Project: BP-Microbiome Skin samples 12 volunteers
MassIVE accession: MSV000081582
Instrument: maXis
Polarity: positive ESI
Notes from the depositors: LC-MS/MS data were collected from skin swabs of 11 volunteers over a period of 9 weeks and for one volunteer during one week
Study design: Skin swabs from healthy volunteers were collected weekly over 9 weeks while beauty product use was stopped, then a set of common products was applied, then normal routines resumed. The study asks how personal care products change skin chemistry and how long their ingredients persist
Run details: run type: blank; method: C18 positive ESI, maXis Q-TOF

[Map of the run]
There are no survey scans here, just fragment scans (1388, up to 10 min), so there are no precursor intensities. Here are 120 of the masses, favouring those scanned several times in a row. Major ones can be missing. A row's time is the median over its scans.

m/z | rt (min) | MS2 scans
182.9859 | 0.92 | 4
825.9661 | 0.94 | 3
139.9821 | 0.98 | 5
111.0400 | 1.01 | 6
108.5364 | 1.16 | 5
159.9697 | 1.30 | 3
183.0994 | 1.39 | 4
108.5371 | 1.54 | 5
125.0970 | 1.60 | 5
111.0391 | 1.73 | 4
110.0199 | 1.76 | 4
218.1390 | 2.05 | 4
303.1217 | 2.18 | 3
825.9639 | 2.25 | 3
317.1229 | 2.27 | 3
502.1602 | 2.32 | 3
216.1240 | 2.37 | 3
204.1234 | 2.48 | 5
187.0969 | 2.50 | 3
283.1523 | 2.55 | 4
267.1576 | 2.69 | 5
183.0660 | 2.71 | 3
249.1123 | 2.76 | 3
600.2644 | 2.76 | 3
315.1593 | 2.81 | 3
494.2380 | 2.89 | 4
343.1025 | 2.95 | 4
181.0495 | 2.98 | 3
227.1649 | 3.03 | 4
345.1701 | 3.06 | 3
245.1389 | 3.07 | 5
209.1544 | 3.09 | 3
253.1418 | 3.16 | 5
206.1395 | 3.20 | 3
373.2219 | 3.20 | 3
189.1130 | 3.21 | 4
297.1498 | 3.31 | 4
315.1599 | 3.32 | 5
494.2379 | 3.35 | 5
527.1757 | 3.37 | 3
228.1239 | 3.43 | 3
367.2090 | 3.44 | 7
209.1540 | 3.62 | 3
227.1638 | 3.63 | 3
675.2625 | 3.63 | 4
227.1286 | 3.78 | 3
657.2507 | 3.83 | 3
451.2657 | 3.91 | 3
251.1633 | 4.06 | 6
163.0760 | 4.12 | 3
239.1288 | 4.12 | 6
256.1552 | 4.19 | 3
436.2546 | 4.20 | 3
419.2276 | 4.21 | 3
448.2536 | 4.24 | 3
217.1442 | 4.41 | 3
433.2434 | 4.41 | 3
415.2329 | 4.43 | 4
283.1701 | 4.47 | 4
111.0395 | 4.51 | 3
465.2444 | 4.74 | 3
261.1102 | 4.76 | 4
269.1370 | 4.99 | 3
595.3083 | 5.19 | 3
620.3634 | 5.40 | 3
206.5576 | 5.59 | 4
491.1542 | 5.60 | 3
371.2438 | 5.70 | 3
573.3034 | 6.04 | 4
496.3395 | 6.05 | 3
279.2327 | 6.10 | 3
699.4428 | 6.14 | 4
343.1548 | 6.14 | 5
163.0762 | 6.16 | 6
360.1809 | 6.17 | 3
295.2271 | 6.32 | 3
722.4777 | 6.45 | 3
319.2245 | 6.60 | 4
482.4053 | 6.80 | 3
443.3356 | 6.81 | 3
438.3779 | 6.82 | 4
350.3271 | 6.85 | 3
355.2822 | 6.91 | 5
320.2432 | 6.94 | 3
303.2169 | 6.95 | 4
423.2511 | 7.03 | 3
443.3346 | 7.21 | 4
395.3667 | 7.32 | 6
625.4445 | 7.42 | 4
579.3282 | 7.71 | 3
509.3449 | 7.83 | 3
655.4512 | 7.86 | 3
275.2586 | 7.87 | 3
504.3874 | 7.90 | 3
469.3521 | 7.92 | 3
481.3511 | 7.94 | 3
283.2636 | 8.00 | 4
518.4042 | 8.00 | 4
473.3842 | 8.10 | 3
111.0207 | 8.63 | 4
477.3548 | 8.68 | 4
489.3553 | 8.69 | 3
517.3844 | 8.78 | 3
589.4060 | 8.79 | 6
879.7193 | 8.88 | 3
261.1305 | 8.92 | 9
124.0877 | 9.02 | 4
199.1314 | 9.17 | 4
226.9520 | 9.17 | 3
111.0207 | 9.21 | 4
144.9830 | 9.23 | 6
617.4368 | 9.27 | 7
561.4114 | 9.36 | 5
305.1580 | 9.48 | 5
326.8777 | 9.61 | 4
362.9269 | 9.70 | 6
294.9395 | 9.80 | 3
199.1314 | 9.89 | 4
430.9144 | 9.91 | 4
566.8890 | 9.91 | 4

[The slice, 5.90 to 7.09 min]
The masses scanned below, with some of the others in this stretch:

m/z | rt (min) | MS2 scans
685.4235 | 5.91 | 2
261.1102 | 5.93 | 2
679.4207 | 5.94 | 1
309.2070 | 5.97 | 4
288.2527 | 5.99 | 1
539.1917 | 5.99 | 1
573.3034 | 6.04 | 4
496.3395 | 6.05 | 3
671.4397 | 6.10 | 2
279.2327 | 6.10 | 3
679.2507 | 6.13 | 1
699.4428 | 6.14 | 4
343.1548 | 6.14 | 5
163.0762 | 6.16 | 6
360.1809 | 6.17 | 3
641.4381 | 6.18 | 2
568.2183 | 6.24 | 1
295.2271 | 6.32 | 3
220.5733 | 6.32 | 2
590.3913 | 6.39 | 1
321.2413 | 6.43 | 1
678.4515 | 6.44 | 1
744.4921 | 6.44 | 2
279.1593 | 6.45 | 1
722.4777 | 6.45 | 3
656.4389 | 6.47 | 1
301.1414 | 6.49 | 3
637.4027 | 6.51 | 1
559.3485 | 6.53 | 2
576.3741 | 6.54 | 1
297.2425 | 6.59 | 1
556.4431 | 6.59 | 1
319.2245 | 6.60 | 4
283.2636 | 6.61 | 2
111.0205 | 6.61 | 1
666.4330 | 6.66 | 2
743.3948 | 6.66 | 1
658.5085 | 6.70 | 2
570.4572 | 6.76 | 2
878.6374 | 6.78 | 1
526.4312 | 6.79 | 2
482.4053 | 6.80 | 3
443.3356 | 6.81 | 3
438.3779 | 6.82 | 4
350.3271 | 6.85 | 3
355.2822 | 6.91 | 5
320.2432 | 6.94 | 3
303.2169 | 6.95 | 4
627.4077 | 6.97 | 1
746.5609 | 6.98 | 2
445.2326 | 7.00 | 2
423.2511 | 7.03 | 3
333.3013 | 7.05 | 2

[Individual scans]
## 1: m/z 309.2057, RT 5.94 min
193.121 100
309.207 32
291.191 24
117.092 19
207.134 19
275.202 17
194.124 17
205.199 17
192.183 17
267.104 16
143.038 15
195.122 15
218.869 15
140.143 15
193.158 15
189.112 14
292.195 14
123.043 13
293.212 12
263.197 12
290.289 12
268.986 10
Best ion formula, uncertain: C18H29O4+. A better scan would help confirm this.

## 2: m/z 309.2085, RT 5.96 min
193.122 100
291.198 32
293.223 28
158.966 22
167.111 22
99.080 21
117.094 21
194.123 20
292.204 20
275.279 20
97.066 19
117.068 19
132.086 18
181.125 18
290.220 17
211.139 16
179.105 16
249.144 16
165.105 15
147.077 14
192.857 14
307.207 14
Best ion formula, uncertain: C18H29O4+. A better scan would help confirm this. Much of the strong signal is not assigned to this ion.

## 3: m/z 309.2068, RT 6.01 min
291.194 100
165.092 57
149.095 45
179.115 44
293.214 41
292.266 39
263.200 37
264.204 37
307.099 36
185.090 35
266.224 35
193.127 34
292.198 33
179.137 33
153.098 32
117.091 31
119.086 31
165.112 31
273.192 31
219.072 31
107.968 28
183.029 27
Best ion formula, uncertain: C18H29O4+.

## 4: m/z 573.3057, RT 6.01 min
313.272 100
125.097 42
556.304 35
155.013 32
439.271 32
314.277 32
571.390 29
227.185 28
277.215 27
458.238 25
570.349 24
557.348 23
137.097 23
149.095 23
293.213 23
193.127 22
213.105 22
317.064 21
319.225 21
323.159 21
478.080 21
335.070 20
Low-mass fragments fit 137.097 C9H13O+. No formula scored well. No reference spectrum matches.

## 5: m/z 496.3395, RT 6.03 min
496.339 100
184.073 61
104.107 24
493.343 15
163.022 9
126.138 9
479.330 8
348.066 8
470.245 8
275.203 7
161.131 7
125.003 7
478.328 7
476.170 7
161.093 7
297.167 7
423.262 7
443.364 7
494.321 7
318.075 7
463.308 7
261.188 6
LPC 16:0, C24H50NO7P, [M+H]+; lysophosphatidylcholine by its class-specific fragments. The spectrum gives chain length, not branching or attachment site.
Assigned peaks: 496.339 precursor | 478.328 C24H49NO6P+ (H2O lost) | 184.073 C5H15NO4P+ | 161.131 C12H17+ | 104.107 C5H14NO+

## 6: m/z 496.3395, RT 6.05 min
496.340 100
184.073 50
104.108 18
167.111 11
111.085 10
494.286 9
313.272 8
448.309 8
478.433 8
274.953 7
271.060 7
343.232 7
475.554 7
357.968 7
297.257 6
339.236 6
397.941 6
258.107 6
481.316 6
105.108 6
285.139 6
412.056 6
Fragments are those of a lysophosphatidylcholine. Mass fits LPC 16:0, C24H50NO7P, as [M+H]+.
Assigned peaks: 496.340 precursor | 313.272 C19H37O3+ | 297.257 C22H33+ | 184.073 C5H15NO4P+ | 104.108 C5H14NO+

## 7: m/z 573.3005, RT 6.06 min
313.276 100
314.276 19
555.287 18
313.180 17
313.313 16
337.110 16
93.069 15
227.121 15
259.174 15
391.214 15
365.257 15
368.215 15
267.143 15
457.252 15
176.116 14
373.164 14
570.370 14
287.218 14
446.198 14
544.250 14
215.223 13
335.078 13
Mass differences fit H2O to 555.287. No formula scored well. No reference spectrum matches.

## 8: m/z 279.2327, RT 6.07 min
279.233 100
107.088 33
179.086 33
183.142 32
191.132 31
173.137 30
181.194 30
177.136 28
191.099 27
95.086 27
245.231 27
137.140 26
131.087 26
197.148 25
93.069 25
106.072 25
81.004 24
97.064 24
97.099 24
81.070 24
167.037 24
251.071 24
The ion is C18H31O2+. A better scan would help confirm this. Much of the strong signal is not assigned to this ion.

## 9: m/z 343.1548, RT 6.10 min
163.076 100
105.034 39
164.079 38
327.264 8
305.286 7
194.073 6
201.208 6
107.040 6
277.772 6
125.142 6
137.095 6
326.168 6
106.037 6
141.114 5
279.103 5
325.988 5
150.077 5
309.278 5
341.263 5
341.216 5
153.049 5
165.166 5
[M+H]+ of C20H22O5; best candidate, uncertain: Di(propylene glycol) dibenzoate, CC(COCC(C)OC(=O)c1ccccc1)OC(=O)c1ccccc1. Confidence 0.54. Class: Benzene and substituted derivatives.
Structure candidates for C20H22O5 [M+H]+, most likely first: Di(propylene glycol) dibenzoate, CC(COCC(C)OC(=O)c1ccccc1)OC(=O)c1ccccc1: 54% | 2-(2-benzoyloxypropoxy)propyl benzoate, CC(COC(=O)c1ccccc1)OCC(C)OC(=O)c1ccccc1: 7% | 3-(3-benzoyloxypropoxy)propyl benzoate, O=C(OCCCOCCCOC(=O)c1ccccc1)c1ccccc1: 6% | something else: 33%
Assigned peaks: 279.103 C18H15O3+ | 163.076 C10H11O2+ | 137.095 C9H13O+ | 105.034 C7H5O+

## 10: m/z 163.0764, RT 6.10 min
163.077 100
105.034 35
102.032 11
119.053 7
The ion is C10H11O2+. A better scan would help confirm this. Confidence 0.97.
Structure candidates for C10H10O2 [M+H]+, most likely first: Benzoylacetone, CC(=O)CC(=O)c1ccccc1: 37% | Allyl benzoate, C=CCOC(=O)c1ccccc1: 16% | something else: 47%
Assigned peaks: 163.077 precursor | 105.034 C7H5O+ (C3H6O lost)

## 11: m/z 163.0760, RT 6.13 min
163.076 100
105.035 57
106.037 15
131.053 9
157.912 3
The ion is C10H11O2+. A better scan would help confirm this.

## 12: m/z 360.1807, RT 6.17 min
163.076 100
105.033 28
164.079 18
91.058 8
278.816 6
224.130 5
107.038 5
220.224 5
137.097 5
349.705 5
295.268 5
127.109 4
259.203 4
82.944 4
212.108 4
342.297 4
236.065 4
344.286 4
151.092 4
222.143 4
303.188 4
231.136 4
Elutes with scan 9, and together they fit one molecule, C20H22O5, as [M+H]+ there and [M+NH4]+ here. That would make the ion C20H26NO5+.
Assigned peaks: 224.130 C12H18NO3+ | 212.108 C14H14NO+ | 163.076 C10H11O2+ | 137.097 C9H13O+ | 105.033 C7H5O+

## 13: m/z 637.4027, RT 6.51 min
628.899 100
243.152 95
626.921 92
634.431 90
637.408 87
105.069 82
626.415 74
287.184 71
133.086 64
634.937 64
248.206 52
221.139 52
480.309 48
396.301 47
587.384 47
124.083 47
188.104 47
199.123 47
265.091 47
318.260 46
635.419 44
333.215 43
Best ion formula, uncertain: C28H62NO12S+. The selected precursor is its M+1 isotope peak.

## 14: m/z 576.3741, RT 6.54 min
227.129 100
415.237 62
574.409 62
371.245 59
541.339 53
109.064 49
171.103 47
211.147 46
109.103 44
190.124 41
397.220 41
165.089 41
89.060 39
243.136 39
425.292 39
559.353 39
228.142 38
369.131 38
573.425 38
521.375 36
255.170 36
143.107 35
Best ion formula, uncertain: C29H54NO10+. The call may need more than this one scan. Confidence 0.62.
Assigned peaks: 541.339 C29H49O9+ (H2O + NH3 lost) | 371.245 C20H35O6+ | 243.136 C16H19O2+ | 227.129 C12H19O4+ | 211.147 C16H19+ | 190.124 C12H16NO+ | 165.089 C10H13O2+ | 143.107 C8H15O2+ | 109.064 C7H9O+ | 89.060 C4H9O2+

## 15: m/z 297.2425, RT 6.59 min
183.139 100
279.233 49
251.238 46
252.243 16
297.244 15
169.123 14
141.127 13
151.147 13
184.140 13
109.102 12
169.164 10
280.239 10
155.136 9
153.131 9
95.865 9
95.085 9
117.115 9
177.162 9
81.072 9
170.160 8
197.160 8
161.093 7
The ion is C18H33O3+. Confidence 0.99.
Assigned peaks: 297.244 precursor | 279.233 C18H31O2+ (H2O lost) | 251.238 C17H31O+ (CH2O2 lost) | 183.139 C11H19O2+ | 177.162 C13H21+ | 169.123 C10H17O2+ | 151.147 C11H19+ | 141.127 C9H17O+ | 109.102 C8H13+ | 95.085 C7H11+

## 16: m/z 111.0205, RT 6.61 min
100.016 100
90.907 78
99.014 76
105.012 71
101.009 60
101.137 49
Best ion formula, uncertain: C2H8O3P+. Much of the strong signal is not assigned to this ion.

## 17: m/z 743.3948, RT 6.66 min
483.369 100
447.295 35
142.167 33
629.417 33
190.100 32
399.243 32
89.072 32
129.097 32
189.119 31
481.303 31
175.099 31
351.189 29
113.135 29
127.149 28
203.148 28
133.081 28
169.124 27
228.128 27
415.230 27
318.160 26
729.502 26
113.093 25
Low-mass fragments fit 127.149 C9H19+, 89.072 C3H9N2O+. No formula scored well. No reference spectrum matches.

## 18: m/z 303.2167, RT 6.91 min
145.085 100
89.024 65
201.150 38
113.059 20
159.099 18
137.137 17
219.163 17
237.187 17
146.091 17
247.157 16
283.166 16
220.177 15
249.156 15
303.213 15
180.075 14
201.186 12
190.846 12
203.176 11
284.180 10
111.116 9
The ion is C16H31O5+. Another ion of the same compound would help confirm this. Confidence 0.97.
Assigned peaks: 303.213 precursor | 201.186 C12H25O2+ | 201.150 C11H21O3+ | 145.085 C7H13O3+ | 113.059 C6H9O2+ | 111.116 C8H15+ | 89.024 C3H5O3+

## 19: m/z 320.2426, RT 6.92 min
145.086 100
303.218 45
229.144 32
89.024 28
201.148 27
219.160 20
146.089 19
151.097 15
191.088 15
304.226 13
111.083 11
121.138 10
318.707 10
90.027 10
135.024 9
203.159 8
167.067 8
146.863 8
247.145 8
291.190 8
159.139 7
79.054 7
Likely formula C16H30O5 ([M+NH4]+, ion C16H34NO5+). Confidence 0.93.
Assigned peaks: 303.218 C16H31O5+ (NH3 lost) | 219.160 C11H23O4+ | 201.148 C11H21O3+ | 159.139 C9H19O2+ | 151.097 C6H15O4+ | 145.086 C7H13O3+ | 89.024 C3H5O3+ | 79.054 C6H7+

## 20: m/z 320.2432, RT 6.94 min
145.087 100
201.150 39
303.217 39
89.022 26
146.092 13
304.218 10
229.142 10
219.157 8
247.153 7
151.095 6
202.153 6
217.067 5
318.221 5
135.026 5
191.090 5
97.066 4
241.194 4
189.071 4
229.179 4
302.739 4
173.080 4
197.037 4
Likely formula C16H30O5 ([M+NH4]+, ion C16H34NO5+). Confidence 0.95.
Assigned peaks: 303.217 C16H31O5+ (NH3 lost) | 247.153 C12H23O5+ (C4H11N lost) | 229.179 C13H25O3+ (C3H9NO2 lost) | 219.157 C11H23O4+ | 201.150 C11H21O3+ | 191.090 C8H15O5+ | 145.087 C7H13O3+ | 97.066 C6H9O+ | 89.022 C3H5O3+

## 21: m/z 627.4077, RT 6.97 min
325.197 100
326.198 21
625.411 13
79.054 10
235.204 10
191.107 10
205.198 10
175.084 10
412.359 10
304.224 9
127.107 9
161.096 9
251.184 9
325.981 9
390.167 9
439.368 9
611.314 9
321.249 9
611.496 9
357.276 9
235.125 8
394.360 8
Elutes with scan 19, and the two masses fit one molecule, C16H30O5, as [M+NH4]+ there and [2M+Na]+ here. Going by this scan only: Low-mass fragments fit 79.054 C6H7+. No formula scored well. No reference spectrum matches.

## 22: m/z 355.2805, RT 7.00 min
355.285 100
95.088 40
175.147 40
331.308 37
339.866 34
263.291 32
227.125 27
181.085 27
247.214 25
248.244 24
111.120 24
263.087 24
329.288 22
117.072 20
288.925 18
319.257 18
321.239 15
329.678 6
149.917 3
Best ion formula, uncertain: C19H40NaO4+. Another ion of the same compound would help confirm this.

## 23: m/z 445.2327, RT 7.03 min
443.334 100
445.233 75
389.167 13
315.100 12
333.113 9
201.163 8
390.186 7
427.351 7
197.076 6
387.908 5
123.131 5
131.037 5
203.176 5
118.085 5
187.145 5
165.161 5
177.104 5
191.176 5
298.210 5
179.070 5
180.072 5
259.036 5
Best ion formula, uncertain: C20H39NaO7P+. Another ion of the same compound would help confirm this.

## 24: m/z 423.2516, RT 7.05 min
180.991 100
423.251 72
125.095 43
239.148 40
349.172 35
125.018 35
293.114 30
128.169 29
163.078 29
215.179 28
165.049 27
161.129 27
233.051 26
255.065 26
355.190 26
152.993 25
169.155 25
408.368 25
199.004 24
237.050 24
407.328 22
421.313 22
Best ion formula, uncertain: C20H40O7P+.

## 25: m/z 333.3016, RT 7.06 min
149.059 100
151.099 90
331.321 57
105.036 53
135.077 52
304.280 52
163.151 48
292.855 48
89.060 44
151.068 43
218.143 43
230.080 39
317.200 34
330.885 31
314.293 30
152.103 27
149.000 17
Best ion formula, uncertain: C19H41O4+. Another ion of the same compound would help confirm this. Much of the strong signal is not assigned to this ion.

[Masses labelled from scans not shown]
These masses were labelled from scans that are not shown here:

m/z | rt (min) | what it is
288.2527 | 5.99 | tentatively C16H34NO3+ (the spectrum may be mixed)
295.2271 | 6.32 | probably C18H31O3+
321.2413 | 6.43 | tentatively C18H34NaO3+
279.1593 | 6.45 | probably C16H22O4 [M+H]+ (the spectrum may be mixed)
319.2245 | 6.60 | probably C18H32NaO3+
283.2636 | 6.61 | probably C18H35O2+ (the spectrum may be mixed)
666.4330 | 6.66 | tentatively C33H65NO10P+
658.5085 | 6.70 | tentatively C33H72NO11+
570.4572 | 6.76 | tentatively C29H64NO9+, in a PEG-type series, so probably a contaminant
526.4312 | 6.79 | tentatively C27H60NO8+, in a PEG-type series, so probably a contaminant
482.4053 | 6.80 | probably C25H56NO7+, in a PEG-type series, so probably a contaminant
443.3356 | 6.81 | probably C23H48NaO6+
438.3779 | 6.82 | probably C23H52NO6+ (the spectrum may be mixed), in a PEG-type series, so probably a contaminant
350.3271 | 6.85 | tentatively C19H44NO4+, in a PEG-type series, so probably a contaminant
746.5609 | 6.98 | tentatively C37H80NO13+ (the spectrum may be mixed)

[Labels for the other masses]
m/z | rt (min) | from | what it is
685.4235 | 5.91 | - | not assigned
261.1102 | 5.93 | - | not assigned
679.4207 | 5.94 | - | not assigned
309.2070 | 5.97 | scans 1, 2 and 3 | tentatively C18H29O4+
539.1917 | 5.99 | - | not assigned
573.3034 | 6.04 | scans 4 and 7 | not assigned
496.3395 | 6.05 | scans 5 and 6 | LPC 16:0, C24H50NO7P [M+H]+
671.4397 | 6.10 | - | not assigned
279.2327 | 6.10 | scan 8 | probably C18H31O2+ (the spectrum may be mixed)
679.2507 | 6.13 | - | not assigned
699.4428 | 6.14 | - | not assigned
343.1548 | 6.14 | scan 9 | tentatively Di(propylene glycol) dibenzoate, C20H22O5 [M+H]+, usually a lab contaminant
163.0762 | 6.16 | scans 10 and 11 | probably C10H11O2+
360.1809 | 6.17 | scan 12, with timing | probably [M+NH4]+ of the molecule that gives 343.1548 (tentatively Di(propylene glycol) dibenzoate), usually a lab contaminant
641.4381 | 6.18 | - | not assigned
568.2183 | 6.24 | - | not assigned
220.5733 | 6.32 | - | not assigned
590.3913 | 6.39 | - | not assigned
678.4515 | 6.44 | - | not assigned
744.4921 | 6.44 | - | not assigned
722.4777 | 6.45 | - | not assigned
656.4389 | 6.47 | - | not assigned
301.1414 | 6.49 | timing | probably [M+Na]+ of the molecule that gives 279.1593 (C16H22O4)
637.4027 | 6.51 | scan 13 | perhaps an isotope peak of C28H62NO12S+
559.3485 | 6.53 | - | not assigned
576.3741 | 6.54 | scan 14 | tentatively C29H54NO10+
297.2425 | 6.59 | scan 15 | C18H33O3+
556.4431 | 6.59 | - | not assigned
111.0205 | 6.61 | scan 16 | tentatively C2H8O3P+ (the spectrum may be mixed)
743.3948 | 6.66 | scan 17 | not assigned
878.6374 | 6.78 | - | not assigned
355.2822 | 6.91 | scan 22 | tentatively C19H40NaO4+
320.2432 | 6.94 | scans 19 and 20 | probably C16H30O5 [M+NH4]+
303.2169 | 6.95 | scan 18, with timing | probably [M+H]+ of the molecule that gives 320.2432 (C16H30O5)
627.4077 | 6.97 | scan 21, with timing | probably [2M+Na]+ of the molecule that gives 320.2432 (C16H30O5)
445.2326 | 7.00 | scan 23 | tentatively C20H39NaO7P+
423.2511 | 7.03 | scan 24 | tentatively C20H40O7P+
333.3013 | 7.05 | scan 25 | tentatively C19H41O4+ (the spectrum may be mixed)

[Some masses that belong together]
- At 6.14 min, 2 masses probably come from one molecule, tentatively Di(propylene glycol) dibenzoate (C20H22O5), usually a lab contaminant: 343.1548 [M+H]+ and 360.1809 [M+NH4]+.
- At 6.45 min, 2 masses probably come from one molecule, C16H22O4: 279.1593 [M+H]+ and 301.1414 [M+Na]+.
- At 6.94 min, 3 masses probably come from one molecule, C16H30O5: 320.2432 [M+NH4]+, 303.2169 [M+H]+ and 627.4077 [2M+Na]+.